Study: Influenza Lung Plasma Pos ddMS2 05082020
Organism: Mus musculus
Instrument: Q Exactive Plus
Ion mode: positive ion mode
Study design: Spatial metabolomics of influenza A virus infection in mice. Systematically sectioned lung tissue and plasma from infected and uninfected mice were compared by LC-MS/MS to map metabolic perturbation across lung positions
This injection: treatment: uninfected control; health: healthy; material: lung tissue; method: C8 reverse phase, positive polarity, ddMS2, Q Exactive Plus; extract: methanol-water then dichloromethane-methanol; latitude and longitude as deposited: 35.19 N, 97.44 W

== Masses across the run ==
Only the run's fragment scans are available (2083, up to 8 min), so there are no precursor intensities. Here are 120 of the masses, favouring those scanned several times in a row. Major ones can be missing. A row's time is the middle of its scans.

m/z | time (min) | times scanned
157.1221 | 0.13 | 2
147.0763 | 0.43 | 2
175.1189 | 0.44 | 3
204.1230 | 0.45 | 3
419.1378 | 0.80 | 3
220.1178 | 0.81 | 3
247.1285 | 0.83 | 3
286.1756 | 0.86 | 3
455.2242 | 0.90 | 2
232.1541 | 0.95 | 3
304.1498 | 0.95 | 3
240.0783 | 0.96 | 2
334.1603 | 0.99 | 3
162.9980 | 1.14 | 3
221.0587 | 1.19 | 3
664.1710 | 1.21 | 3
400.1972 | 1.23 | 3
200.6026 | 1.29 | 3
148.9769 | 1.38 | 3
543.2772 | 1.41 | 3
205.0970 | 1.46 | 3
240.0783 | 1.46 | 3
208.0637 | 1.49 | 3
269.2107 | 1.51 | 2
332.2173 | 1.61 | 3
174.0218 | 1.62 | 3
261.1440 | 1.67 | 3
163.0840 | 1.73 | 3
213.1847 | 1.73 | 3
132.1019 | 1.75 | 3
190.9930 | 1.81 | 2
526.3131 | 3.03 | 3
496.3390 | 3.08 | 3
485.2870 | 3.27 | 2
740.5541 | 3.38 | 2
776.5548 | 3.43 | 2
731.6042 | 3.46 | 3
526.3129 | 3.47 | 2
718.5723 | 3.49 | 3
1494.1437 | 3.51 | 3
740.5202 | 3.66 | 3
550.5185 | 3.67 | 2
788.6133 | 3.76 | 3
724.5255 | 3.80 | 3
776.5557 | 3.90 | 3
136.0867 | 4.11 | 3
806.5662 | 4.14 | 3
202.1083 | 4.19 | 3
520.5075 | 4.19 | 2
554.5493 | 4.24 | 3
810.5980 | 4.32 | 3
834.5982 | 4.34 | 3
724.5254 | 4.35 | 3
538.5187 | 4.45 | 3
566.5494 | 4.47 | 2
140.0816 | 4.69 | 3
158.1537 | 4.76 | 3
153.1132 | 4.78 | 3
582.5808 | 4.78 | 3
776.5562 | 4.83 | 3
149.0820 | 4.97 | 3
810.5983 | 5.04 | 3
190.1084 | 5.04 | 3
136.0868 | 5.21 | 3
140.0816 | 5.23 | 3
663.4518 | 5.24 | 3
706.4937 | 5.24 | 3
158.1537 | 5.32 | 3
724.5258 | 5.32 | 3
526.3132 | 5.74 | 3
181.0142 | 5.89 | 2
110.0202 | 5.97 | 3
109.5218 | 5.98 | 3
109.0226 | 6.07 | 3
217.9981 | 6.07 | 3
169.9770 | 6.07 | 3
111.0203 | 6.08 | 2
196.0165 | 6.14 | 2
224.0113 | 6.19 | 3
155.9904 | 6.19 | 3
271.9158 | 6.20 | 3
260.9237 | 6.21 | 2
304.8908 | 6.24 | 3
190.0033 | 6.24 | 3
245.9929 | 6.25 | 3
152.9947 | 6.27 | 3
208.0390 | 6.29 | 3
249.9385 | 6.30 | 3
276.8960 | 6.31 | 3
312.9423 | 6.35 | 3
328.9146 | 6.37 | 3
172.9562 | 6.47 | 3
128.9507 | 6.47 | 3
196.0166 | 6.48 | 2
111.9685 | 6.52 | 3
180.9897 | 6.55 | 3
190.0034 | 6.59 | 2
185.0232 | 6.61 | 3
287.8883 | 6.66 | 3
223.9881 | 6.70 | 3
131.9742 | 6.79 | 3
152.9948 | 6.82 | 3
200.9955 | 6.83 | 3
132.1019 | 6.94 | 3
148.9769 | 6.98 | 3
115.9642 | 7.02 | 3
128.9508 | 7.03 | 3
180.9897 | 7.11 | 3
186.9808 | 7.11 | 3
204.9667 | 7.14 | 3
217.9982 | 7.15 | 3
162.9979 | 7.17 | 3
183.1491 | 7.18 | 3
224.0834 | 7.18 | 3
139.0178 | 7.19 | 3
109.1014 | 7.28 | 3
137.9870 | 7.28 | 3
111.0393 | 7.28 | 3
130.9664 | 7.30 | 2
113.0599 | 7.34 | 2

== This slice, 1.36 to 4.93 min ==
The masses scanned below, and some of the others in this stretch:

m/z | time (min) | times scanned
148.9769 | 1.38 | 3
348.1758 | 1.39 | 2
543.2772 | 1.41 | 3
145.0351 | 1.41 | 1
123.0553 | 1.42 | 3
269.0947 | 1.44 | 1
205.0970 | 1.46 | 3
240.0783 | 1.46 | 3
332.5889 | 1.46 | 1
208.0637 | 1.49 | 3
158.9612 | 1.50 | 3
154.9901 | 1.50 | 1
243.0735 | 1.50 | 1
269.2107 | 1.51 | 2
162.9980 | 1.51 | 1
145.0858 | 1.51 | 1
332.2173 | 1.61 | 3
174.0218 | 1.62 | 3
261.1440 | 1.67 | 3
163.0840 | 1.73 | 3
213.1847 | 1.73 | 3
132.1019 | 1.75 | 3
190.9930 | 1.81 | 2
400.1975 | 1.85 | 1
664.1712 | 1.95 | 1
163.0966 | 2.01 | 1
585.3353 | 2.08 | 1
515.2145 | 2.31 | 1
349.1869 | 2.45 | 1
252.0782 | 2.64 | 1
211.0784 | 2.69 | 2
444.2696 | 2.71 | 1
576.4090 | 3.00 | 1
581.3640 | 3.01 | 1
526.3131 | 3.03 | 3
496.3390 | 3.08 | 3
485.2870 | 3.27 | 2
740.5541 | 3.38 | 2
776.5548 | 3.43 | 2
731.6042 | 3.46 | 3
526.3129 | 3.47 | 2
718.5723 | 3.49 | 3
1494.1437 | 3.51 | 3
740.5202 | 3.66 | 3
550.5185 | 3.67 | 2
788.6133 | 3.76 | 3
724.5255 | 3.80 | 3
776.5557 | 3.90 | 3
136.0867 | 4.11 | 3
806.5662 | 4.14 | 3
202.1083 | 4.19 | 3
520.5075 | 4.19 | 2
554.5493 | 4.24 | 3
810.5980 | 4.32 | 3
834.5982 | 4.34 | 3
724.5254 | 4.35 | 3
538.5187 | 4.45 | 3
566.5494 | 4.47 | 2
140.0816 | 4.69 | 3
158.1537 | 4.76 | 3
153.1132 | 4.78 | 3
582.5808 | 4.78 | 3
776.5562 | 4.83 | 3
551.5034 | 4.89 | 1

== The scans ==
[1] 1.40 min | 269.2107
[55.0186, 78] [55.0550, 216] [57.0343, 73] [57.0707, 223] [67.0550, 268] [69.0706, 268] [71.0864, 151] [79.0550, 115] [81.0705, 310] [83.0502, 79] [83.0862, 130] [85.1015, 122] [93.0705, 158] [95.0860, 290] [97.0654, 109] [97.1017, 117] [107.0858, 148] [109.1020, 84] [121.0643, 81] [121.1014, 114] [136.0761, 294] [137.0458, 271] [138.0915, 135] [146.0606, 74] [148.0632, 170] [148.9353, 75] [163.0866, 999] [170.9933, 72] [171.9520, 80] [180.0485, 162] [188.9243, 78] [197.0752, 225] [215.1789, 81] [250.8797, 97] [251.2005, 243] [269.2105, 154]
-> The ion is C16H29O3+.
Annotated peaks: m/z 269.2105 C16H29O3+ precursor; m/z 251.2005 C16H27O2+ (loss of H2O); m/z 121.1014 C9H13+; m/z 121.0643 C8H9O+; m/z 109.1020 C8H13+; m/z 107.0858 C8H11+; m/z 97.1017 C7H13+; m/z 97.0654 C6H9O+; m/z 95.0860 C7H11+; m/z 93.0705 C7H9+; m/z 85.1015 C6H13+; m/z 83.0862 C6H11+; m/z 83.0502 C5H7O+; m/z 81.0705 C6H9+; m/z 79.0550 C6H7+; m/z 71.0864 C5H11+; m/z 69.0706 C5H9+; m/z 67.0550 C5H7+; m/z 57.0707 C4H9+; m/z 57.0343 C3H5O+; m/z 55.0550 C4H7+; m/z 55.0186 C3H3O+

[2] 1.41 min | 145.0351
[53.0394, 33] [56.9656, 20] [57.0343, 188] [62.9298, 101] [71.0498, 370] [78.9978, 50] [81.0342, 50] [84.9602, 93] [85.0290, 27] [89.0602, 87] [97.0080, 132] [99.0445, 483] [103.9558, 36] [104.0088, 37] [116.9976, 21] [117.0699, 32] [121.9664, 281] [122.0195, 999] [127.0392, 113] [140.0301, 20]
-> Not annotated.

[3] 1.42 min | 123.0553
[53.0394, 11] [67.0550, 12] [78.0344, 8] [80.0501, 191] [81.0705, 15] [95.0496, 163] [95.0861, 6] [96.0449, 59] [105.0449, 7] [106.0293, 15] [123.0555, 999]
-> [M+H]+ of C6H6N2O; a weak lead is Nicotinamide, NC(=O)c1cccnc1 or something close to it.
Ranked candidates for C6H6N2O [M+H]+: Nicotinamide, NC(=O)c1cccnc1 (0.48); not listed (0.52)
Annotated peaks: m/z 123.0555 C6H7N2O+ precursor; m/z 106.0293 C6H4NO+ (loss of NH3); m/z 96.0449 C5H6NO+ (loss of HCN); m/z 80.0501 C5H6N+ (loss of HNCO); m/z 78.0344 C5H4N+ (loss of CH3NO); m/z 67.0550 C5H7+ (loss of CN2O); m/z 53.0394 C4H5+ (loss of C2H2N2O)

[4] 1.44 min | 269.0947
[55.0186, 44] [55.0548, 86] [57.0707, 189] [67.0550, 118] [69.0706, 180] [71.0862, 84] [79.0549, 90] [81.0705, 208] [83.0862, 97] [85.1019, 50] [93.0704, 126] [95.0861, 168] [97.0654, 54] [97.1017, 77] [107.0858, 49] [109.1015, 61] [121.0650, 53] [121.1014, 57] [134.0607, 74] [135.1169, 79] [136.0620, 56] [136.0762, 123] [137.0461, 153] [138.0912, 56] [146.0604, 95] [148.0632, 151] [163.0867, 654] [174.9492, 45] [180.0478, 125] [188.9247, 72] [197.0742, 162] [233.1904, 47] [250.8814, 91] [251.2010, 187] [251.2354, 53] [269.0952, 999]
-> C12H17N2O3S+; most likely C12H16N2O3S as [M+H]+. No structure assigned.
Annotated peaks: m/z 269.0952 C12H17N2O3S+ precursor; m/z 197.0742 C9H13N2OS+ (loss of C3H4O2); m/z 180.0478 C9H10NOS+ (loss of C3H7NO2); m/z 163.0867 C9H11N2O+; m/z 148.0632 C8H8N2O+•; m/z 146.0604 C9H8NO+; m/z 138.0912 C8H12NO+; m/z 136.0762 C8H10NO+; m/z 135.1169 C10H15+; m/z 134.0607 C8H8NO+; m/z 121.1014 C9H13+; m/z 121.0650 C8H9O+; m/z 109.1015 C8H13+; m/z 107.0858 C8H11+; m/z 97.1017 C7H13+; m/z 97.0654 C6H9O+; m/z 95.0861 C7H11+; m/z 93.0704 C7H9+; m/z 85.1019 C6H13+; m/z 83.0862 C6H11+; m/z 81.0705 C6H9+; m/z 79.0549 C6H7+; m/z 71.0862 C5H11+; m/z 69.0706 C5H9+; m/z 67.0550 C5H7+; m/z 57.0707 C4H9+; m/z 55.0548 C4H7+; m/z 55.0186 C3H3O+

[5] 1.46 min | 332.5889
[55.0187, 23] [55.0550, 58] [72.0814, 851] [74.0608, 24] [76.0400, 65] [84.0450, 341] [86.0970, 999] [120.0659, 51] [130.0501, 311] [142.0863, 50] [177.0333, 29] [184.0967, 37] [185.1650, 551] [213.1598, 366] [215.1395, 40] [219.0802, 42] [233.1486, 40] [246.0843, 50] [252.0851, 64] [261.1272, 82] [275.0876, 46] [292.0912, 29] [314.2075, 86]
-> Fragments with one fitting formula: 130.0501 C5H8NO3+, 120.0659 C4H10NO3+, 86.0970 C5H12N+, 84.0450 C4H6NO+, 76.0400 C2H6NO2+, 72.0814 C4H10N+, 55.0550 C4H7+. Commonly read as 86.0970 (leucine or isoleucine immonium), 84.0450 (glutamate or glutamine fragment), though other structures fit.

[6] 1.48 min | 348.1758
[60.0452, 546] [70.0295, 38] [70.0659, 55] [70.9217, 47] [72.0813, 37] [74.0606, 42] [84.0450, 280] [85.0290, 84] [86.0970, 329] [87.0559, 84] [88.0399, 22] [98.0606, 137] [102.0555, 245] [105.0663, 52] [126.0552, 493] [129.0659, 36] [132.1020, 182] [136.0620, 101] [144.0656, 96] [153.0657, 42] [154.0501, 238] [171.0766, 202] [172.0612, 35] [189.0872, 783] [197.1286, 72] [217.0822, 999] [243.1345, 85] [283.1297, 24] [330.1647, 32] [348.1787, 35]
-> C14H26N3O7+; most likely C14H25N3O7 as [M+H]+. No structure assigned.
Ranked candidates for C14H25N3O7 [M+H]+: Ser-Glu-Leu, CC(C)CC(NC(=O)C(CCC(=O)O)NC(=O)C(N)CO)C(=O)O (0.24); Ser-Glu-Ile, CCC(C)C(NC(=O)C(CCC(=O)O)NC(=O)C(N)CO)C(=O)O (0.07); not listed (0.69)
Annotated peaks: m/z 348.1787 C14H26N3O7+ precursor; m/z 243.1345 C11H19N2O4+; m/z 217.0822 C8H13N2O5+; m/z 197.1286 C10H17N2O2+; m/z 189.0872 C7H13N2O4+; m/z 171.0766 C7H11N2O3+; m/z 154.0501 C7H8NO3+; m/z 153.0657 C7H9N2O2+; m/z 144.0656 C6H10NO3+; m/z 136.0620 C4H10NO4+; m/z 132.1020 C6H14NO2+; m/z 126.0552 C6H8NO2+; m/z 105.0663 C3H9N2O2+; m/z 102.0555 C4H8NO2+; m/z 98.0606 C5H8NO+; m/z 87.0559 C3H7N2O+; m/z 86.0970 C5H12N+; m/z 85.0290 C4H5O2+; m/z 84.0450 C4H6NO+; m/z 74.0606 C3H8NO+; m/z 70.0659 C4H8N+; m/z 60.0452 C2H6NO+

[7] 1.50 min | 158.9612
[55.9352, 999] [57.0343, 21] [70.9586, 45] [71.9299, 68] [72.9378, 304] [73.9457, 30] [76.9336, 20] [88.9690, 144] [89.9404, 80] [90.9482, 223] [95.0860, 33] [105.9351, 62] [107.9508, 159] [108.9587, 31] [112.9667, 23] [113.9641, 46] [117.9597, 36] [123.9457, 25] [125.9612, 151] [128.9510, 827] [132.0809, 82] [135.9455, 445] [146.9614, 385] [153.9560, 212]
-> Likely inorganic or metal-containing ion.

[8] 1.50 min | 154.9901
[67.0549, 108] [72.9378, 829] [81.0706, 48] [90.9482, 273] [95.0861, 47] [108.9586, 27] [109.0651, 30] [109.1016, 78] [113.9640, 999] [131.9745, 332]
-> Likely inorganic or metal-containing ion.

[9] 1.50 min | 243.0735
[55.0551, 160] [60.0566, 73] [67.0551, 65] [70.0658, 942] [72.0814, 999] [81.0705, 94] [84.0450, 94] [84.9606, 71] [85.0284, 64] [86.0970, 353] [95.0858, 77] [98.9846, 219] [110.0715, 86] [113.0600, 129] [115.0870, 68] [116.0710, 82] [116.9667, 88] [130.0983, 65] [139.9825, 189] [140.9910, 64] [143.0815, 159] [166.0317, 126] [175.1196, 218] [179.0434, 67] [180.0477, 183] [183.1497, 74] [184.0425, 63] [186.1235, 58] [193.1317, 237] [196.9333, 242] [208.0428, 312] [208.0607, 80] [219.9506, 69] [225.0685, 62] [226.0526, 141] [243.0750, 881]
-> Tentative composition C11H12N2NaO3+. Another ion of the same compound would help confirm this.

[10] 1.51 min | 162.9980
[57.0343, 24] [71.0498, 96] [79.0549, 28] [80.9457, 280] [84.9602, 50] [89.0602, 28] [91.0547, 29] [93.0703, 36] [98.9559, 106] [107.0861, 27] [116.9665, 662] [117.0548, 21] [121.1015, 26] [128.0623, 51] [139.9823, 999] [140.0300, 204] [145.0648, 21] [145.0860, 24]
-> Likely inorganic or metal-containing ion. A better scan would help confirm this.

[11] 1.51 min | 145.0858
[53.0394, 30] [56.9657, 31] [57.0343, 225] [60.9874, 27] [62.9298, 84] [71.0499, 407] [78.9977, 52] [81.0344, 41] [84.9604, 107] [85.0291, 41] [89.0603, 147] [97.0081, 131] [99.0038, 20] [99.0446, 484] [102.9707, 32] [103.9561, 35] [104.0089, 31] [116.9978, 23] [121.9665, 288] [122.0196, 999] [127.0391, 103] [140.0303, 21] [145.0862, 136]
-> The ion is C7H13O3+. Much of the strong signal is not assigned to this ion.

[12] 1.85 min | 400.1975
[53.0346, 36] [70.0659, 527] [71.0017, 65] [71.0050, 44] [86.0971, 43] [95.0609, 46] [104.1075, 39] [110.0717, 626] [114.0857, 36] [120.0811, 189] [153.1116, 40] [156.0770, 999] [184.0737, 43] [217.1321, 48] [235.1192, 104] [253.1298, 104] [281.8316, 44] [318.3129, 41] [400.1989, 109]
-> [M+H]+ of C20H25N5O4; a weak lead is NC(Cc1ccccc1)C(=O)N1CCCC1C(=O)NC(Cc1cnc[nH]1)C(=O)O or something close to it.
Annotated peaks: m/z 400.1989 C20H26N5O4+ precursor; m/z 253.1298 C11H17N4O3+; m/z 235.1192 C11H15N4O2+; m/z 156.0770 C6H10N3O2+; m/z 120.0811 C8H10N+; m/z 110.0717 C5H8N3+; m/z 95.0609 C5H7N2+; m/z 86.0971 C5H12N+; m/z 70.0659 C4H8N+

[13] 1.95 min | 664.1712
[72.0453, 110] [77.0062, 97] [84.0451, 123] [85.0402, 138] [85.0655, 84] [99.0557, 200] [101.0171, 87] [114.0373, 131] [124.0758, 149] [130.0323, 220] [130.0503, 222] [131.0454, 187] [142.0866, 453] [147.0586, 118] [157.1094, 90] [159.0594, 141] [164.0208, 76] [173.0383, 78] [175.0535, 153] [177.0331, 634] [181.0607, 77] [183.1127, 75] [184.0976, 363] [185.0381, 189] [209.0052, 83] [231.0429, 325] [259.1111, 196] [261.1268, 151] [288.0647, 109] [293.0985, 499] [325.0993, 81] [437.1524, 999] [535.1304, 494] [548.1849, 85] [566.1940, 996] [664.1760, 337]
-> Mass differences fit C5H7NO3 to 535.1304. Fragments with one fitting formula: 130.0503 C5H8NO3+, 99.0557 C4H7N2O+, 85.0655 C5H9O+, 85.0402 C3H5N2O+, 84.0451 C4H6NO+, 72.0453 C3H6NO+.

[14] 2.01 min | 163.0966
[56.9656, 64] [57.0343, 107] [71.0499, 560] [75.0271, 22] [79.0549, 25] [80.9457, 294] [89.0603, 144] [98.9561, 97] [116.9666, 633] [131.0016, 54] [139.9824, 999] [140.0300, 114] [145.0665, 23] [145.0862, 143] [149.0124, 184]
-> The ion is C7H15O4+. Much of the strong signal is not assigned to this ion.

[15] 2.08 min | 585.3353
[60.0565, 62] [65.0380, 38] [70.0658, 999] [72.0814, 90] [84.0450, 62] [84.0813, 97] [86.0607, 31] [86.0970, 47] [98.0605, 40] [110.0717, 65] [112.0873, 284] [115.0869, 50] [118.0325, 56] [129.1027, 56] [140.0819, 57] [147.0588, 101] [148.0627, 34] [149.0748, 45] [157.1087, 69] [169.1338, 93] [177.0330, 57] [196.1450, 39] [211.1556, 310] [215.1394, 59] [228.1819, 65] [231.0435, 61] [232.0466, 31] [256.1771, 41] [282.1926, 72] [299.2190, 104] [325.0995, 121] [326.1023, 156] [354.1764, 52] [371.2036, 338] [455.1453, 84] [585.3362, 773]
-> C25H45N8O8+; most likely C25H44N8O8 as [M+H]+. No structure assigned.
Ranked candidates for C25H44N8O8 [M+H]+: CC(C)C(NC(=O)C1CCCN1C(=O)C(CC(=O)O)NC(=O)C(NC(=O)C(N)CCCNC(=N)N)C(C)C)C(=O)O (in silico) (0.16); not listed (0.84)
Annotated peaks: m/z 585.3362 C25H45N8O8+ precursor; m/z 371.2036 C15H27N6O5+; m/z 326.1023 C15H18O8+•; m/z 325.0995 C7H15N7O8+•; m/z 299.2190 C13H27N6O2+; m/z 256.1771 C11H22N5O2+; m/z 228.1819 C10H22N5O+; m/z 215.1394 C10H19N2O3+; m/z 211.1556 C10H19N4O+; m/z 169.1338 C9H17N2O+; m/z 157.1087 C6H13N4O+; m/z 140.0819 C6H10N3O+; m/z 129.1027 C6H13N2O+; m/z 115.0869 C5H11N2O+; m/z 112.0873 C5H10N3+; m/z 110.0717 C5H8N3+; m/z 86.0970 C5H12N+; m/z 84.0813 C5H10N+; m/z 84.0450 C4H6NO+; m/z 72.0814 C4H10N+; m/z 70.0658 C4H8N+

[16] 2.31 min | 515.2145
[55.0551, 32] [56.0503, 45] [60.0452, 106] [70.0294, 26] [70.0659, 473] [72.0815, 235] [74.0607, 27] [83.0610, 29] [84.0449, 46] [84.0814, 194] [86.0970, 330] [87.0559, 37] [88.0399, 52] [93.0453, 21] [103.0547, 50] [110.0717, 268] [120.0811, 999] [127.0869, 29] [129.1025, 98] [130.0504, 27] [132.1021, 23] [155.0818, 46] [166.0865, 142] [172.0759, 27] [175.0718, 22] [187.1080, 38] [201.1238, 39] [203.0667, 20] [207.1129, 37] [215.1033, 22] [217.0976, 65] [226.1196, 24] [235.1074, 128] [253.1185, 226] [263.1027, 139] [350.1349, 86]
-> C25H31N4O8+; most likely C25H30N4O8 as [M+H]+. No structure assigned.
Ranked candidates for C25H30N4O8 [M+H]+: NC(Cc1ccccc1)C(=O)NC(CC(=O)O)C(=O)NC(CO)C(=O)NC(Cc1ccccc1)C(=O)O (in silico) (0.20); not listed (0.80)
Annotated peaks: m/z 350.1349 C16H20N3O6+; m/z 263.1027 C13H15N2O4+; m/z 253.1185 C12H17N2O4+; m/z 217.0976 C12H13N2O2+; m/z 166.0865 C9H12NO2+; m/z 155.0818 C7H11N2O2+; m/z 129.1025 C6H13N2O+; m/z 120.0811 C8H10N+; m/z 110.0717 C5H8N3+; m/z 103.0547 C8H7+; m/z 88.0399 C3H6NO2+; m/z 86.0970 C5H12N+; m/z 84.0814 C5H10N+; m/z 84.0449 C4H6NO+; m/z 72.0815 C4H10N+; m/z 70.0659 C4H8N+; m/z 60.0452 C2H6NO+; m/z 56.0503 C3H6N+

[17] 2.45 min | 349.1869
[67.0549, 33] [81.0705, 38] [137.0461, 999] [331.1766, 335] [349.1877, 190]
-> Ranked ion formulas (unconfirmed): C17H25N4O4+ 0.73. The first would be C17H24N4O4 as [M+H]+. If C17H25N4O4+: fragments: 331.1766 C17H23N4O3+, 137.0461 C5H5N4O+.

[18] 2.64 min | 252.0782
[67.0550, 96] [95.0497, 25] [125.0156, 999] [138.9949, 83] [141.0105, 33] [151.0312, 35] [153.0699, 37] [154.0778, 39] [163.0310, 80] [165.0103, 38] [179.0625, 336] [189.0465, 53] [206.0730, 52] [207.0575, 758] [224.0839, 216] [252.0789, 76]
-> C13H15ClNO2+; most likely C13H14ClNO2 as [M+H]+. No structure assigned.
Ranked candidates for C13H14ClNO2 [M+H]+: N-[(1S)-1-(2-chlorophenyl)-2-oxocyclohexyl]formamide, O=CNC1(c2ccccc2Cl)CCCCC1=O (in silico) (0.20); not listed (0.80)
Annotated peaks: m/z 252.0789 C13H15ClNO2+ precursor; m/z 224.0839 C12H15ClNO+ (loss of CO); m/z 207.0575 C12H12ClO+ (loss of CH3NO); m/z 189.0465 C12H10Cl+ (loss of CH5NO2); m/z 179.0625 C11H12Cl+ (loss of C2H3NO2); m/z 163.0310 C10H8Cl+ (loss of C3H7NO2); m/z 138.9949 C7H4ClO+; m/z 125.0156 C7H6Cl+; m/z 67.0550 C5H7+

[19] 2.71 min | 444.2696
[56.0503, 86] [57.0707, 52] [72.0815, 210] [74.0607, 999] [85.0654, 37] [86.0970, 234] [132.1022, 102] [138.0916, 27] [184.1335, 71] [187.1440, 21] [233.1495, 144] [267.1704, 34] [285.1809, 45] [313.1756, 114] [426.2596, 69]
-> Tentative composition C21H38N3O7+.
Annotated peaks: m/z 285.1809 C14H25N2O4+; m/z 233.1495 C10H21N2O4+; m/z 184.1335 C10H18NO2+; m/z 132.1022 C6H14NO2+; m/z 86.0970 C5H12N+; m/z 74.0607 C3H8NO+; m/z 72.0815 C4H10N+; m/z 57.0707 C4H9+; m/z 56.0503 C3H6N+

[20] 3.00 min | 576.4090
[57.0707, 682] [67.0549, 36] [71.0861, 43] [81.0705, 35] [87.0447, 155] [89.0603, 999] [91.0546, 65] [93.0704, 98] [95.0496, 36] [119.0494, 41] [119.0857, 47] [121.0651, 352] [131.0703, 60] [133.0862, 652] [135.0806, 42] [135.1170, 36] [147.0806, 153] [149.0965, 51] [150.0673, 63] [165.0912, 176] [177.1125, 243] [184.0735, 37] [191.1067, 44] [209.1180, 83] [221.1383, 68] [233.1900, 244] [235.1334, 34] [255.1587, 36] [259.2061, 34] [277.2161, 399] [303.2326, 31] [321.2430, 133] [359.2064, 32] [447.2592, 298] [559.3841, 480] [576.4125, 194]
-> Tentatively Anapoe-X-114, CC(C)(C)CC(C)(C)c1ccc(OCCOCCOCCOCCOCCOCCOCCOCCO)cc1 (C30H54O9, [M+NH4]+).
Ranked candidates for C30H54O9 [M+NH4]+: Anapoe-X-114, CC(C)(C)CC(C)(C)c1ccc(OCCOCCOCCOCCOCCOCCOCCOCCO)cc1 (0.53); CCCCCCCCc1ccc(OCCOCCOCCOCCOCCOCCOCCOCCO)cc1 (0.11); not listed (0.36)
Annotated peaks: m/z 576.4125 C30H58NO9+ precursor; m/z 559.3841 C30H55O9+ (loss of NH3); m/z 447.2592 C22H39O9+; m/z 277.2161 C18H29O2+; m/z 233.1900 C16H25O+; m/z 221.1383 C10H21O5+; m/z 209.1180 C12H17O3+; m/z 191.1067 C12H15O2+; m/z 177.1125 C8H17O4+; m/z 165.0912 C10H13O2+; m/z 149.0965 C10H13O+; m/z 147.0806 C10H11O+; m/z 135.0806 C9H11O+; m/z 133.0862 C6H13O3+; m/z 131.0703 C6H11O3+; m/z 121.0651 C8H9O+; m/z 119.0857 C9H11+; m/z 119.0494 C8H7O+; m/z 93.0704 C7H9+; m/z 91.0546 C7H7+; m/z 89.0603 C4H9O2+; m/z 87.0447 C4H7O2+; m/z 71.0861 C5H11+; m/z 57.0707 C4H9+

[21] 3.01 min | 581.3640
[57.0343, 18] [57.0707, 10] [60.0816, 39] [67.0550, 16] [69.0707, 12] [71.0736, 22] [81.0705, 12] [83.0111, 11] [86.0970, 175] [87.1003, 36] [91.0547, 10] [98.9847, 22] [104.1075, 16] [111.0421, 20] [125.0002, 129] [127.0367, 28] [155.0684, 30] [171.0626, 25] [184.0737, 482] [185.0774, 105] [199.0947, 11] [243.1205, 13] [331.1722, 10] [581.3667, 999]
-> Elutes with scan 20, and together they fit one molecule, C30H54O9, as [M+NH4]+ there and [M+Na]+ here. Going by this scan only: A weak lead: LPS 22:1, C28H54NO9P, [M+H]+. What was isolated is the M+1 isotope of that ion.

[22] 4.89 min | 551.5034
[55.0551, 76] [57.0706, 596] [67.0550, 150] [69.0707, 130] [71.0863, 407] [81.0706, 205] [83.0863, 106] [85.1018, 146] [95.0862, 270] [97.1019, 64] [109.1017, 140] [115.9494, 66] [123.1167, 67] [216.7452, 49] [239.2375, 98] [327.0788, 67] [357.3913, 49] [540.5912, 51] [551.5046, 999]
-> Tentative composition C35H67O4+.
Annotated peaks: m/z 551.5046 C35H67O4+ precursor; m/z 239.2375 C16H31O+; m/z 123.1167 C9H15+; m/z 109.1017 C8H13+; m/z 97.1019 C7H13+; m/z 95.0862 C7H11+; m/z 85.1018 C6H13+; m/z 83.0863 C6H11+; m/z 81.0706 C6H9+; m/z 71.0863 C5H11+; m/z 69.0707 C5H9+; m/z 67.0550 C5H7+; m/z 57.0706 C4H9+; m/z 55.0551 C4H7+

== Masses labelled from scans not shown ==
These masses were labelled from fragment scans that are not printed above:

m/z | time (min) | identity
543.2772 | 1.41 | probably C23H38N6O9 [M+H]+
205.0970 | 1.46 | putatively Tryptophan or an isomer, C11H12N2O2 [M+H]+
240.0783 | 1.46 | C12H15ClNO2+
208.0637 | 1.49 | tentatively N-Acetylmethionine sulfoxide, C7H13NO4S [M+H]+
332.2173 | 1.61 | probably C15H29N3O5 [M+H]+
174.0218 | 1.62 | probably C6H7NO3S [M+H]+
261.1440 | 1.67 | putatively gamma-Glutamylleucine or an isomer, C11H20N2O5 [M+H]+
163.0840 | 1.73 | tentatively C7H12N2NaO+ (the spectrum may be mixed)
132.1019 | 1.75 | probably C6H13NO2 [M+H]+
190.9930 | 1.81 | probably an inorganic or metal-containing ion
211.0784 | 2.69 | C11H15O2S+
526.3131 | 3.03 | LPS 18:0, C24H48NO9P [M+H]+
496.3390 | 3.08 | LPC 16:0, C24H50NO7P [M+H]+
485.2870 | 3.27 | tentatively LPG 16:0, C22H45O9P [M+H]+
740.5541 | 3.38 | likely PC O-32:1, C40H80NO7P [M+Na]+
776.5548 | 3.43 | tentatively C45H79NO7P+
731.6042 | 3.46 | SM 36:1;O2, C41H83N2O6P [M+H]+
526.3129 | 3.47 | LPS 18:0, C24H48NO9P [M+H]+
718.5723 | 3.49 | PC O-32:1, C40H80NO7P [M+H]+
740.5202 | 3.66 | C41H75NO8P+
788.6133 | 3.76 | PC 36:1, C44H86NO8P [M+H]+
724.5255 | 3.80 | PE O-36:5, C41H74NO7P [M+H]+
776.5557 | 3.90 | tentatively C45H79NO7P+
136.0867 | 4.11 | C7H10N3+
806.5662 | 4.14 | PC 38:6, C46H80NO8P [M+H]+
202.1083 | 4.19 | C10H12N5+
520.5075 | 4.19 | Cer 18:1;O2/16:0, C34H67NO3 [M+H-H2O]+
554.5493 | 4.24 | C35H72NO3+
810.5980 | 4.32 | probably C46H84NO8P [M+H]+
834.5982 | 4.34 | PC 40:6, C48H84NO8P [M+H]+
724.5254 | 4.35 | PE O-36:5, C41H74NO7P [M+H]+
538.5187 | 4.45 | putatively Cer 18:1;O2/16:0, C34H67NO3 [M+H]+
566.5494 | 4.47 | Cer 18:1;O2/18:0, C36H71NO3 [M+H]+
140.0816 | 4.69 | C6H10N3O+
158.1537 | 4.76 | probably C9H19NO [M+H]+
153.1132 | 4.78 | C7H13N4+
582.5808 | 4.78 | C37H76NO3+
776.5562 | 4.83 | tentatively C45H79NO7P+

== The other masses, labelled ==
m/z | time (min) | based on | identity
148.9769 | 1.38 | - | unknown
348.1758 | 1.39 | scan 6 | probably C14H25N3O7 [M+H]+
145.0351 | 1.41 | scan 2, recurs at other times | unknown (perhaps background, or a peak's tail)
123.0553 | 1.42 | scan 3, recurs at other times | tentatively Nicotinamide or an isomer, C6H6N2O [M+H]+ (perhaps background, or a peak's tail)
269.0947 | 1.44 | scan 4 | probably C12H16N2O3S [M+H]+
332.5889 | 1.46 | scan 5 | unknown
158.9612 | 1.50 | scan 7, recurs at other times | probably an inorganic or metal-containing ion (perhaps background, or a peak's tail)
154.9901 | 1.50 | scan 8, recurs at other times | probably an inorganic or metal-containing ion (perhaps background, or a peak's tail)
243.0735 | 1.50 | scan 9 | tentatively C11H12N2NaO3+
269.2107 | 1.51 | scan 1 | C16H29O3+
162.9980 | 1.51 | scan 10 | probably an inorganic or metal-containing ion
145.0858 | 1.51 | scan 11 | probably C7H13O3+ (the spectrum may be mixed)
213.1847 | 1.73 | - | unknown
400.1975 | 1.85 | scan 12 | tentatively NC(Cc1ccccc1)C(=O)N1CCCC1C(=O)NC(Cc1cnc[nH]1)C(=O)O or an isomer, C20H25N5O4 [M+H]+
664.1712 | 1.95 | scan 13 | unknown
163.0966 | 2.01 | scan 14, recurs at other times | probably C7H15O4+ (the spectrum may be mixed) (perhaps background, or a peak's tail)
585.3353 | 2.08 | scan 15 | probably C25H44N8O8 [M+H]+
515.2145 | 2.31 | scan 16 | probably C25H30N4O8 [M+H]+
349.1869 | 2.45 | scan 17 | unknown
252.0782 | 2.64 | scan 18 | probably C13H14ClNO2 [M+H]+
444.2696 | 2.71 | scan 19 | tentatively C21H38N3O7+
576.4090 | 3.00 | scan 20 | tentatively Anapoe-X-114, C30H54O9 [M+NH4]+, usually a lab contaminant
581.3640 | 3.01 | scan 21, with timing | probably [M+Na]+ of the molecule that gives 576.4090 (tentatively Anapoe-X-114), usually a lab contaminant
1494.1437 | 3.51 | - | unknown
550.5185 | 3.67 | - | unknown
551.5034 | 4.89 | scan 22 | tentatively C35H67O4+

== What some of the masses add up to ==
- At 3.00 min, 2 masses probably come from one molecule, tentatively Anapoe-X-114 (C30H54O9), usually a lab contaminant: 576.4090 [M+NH4]+ and 581.3640 [M+Na]+.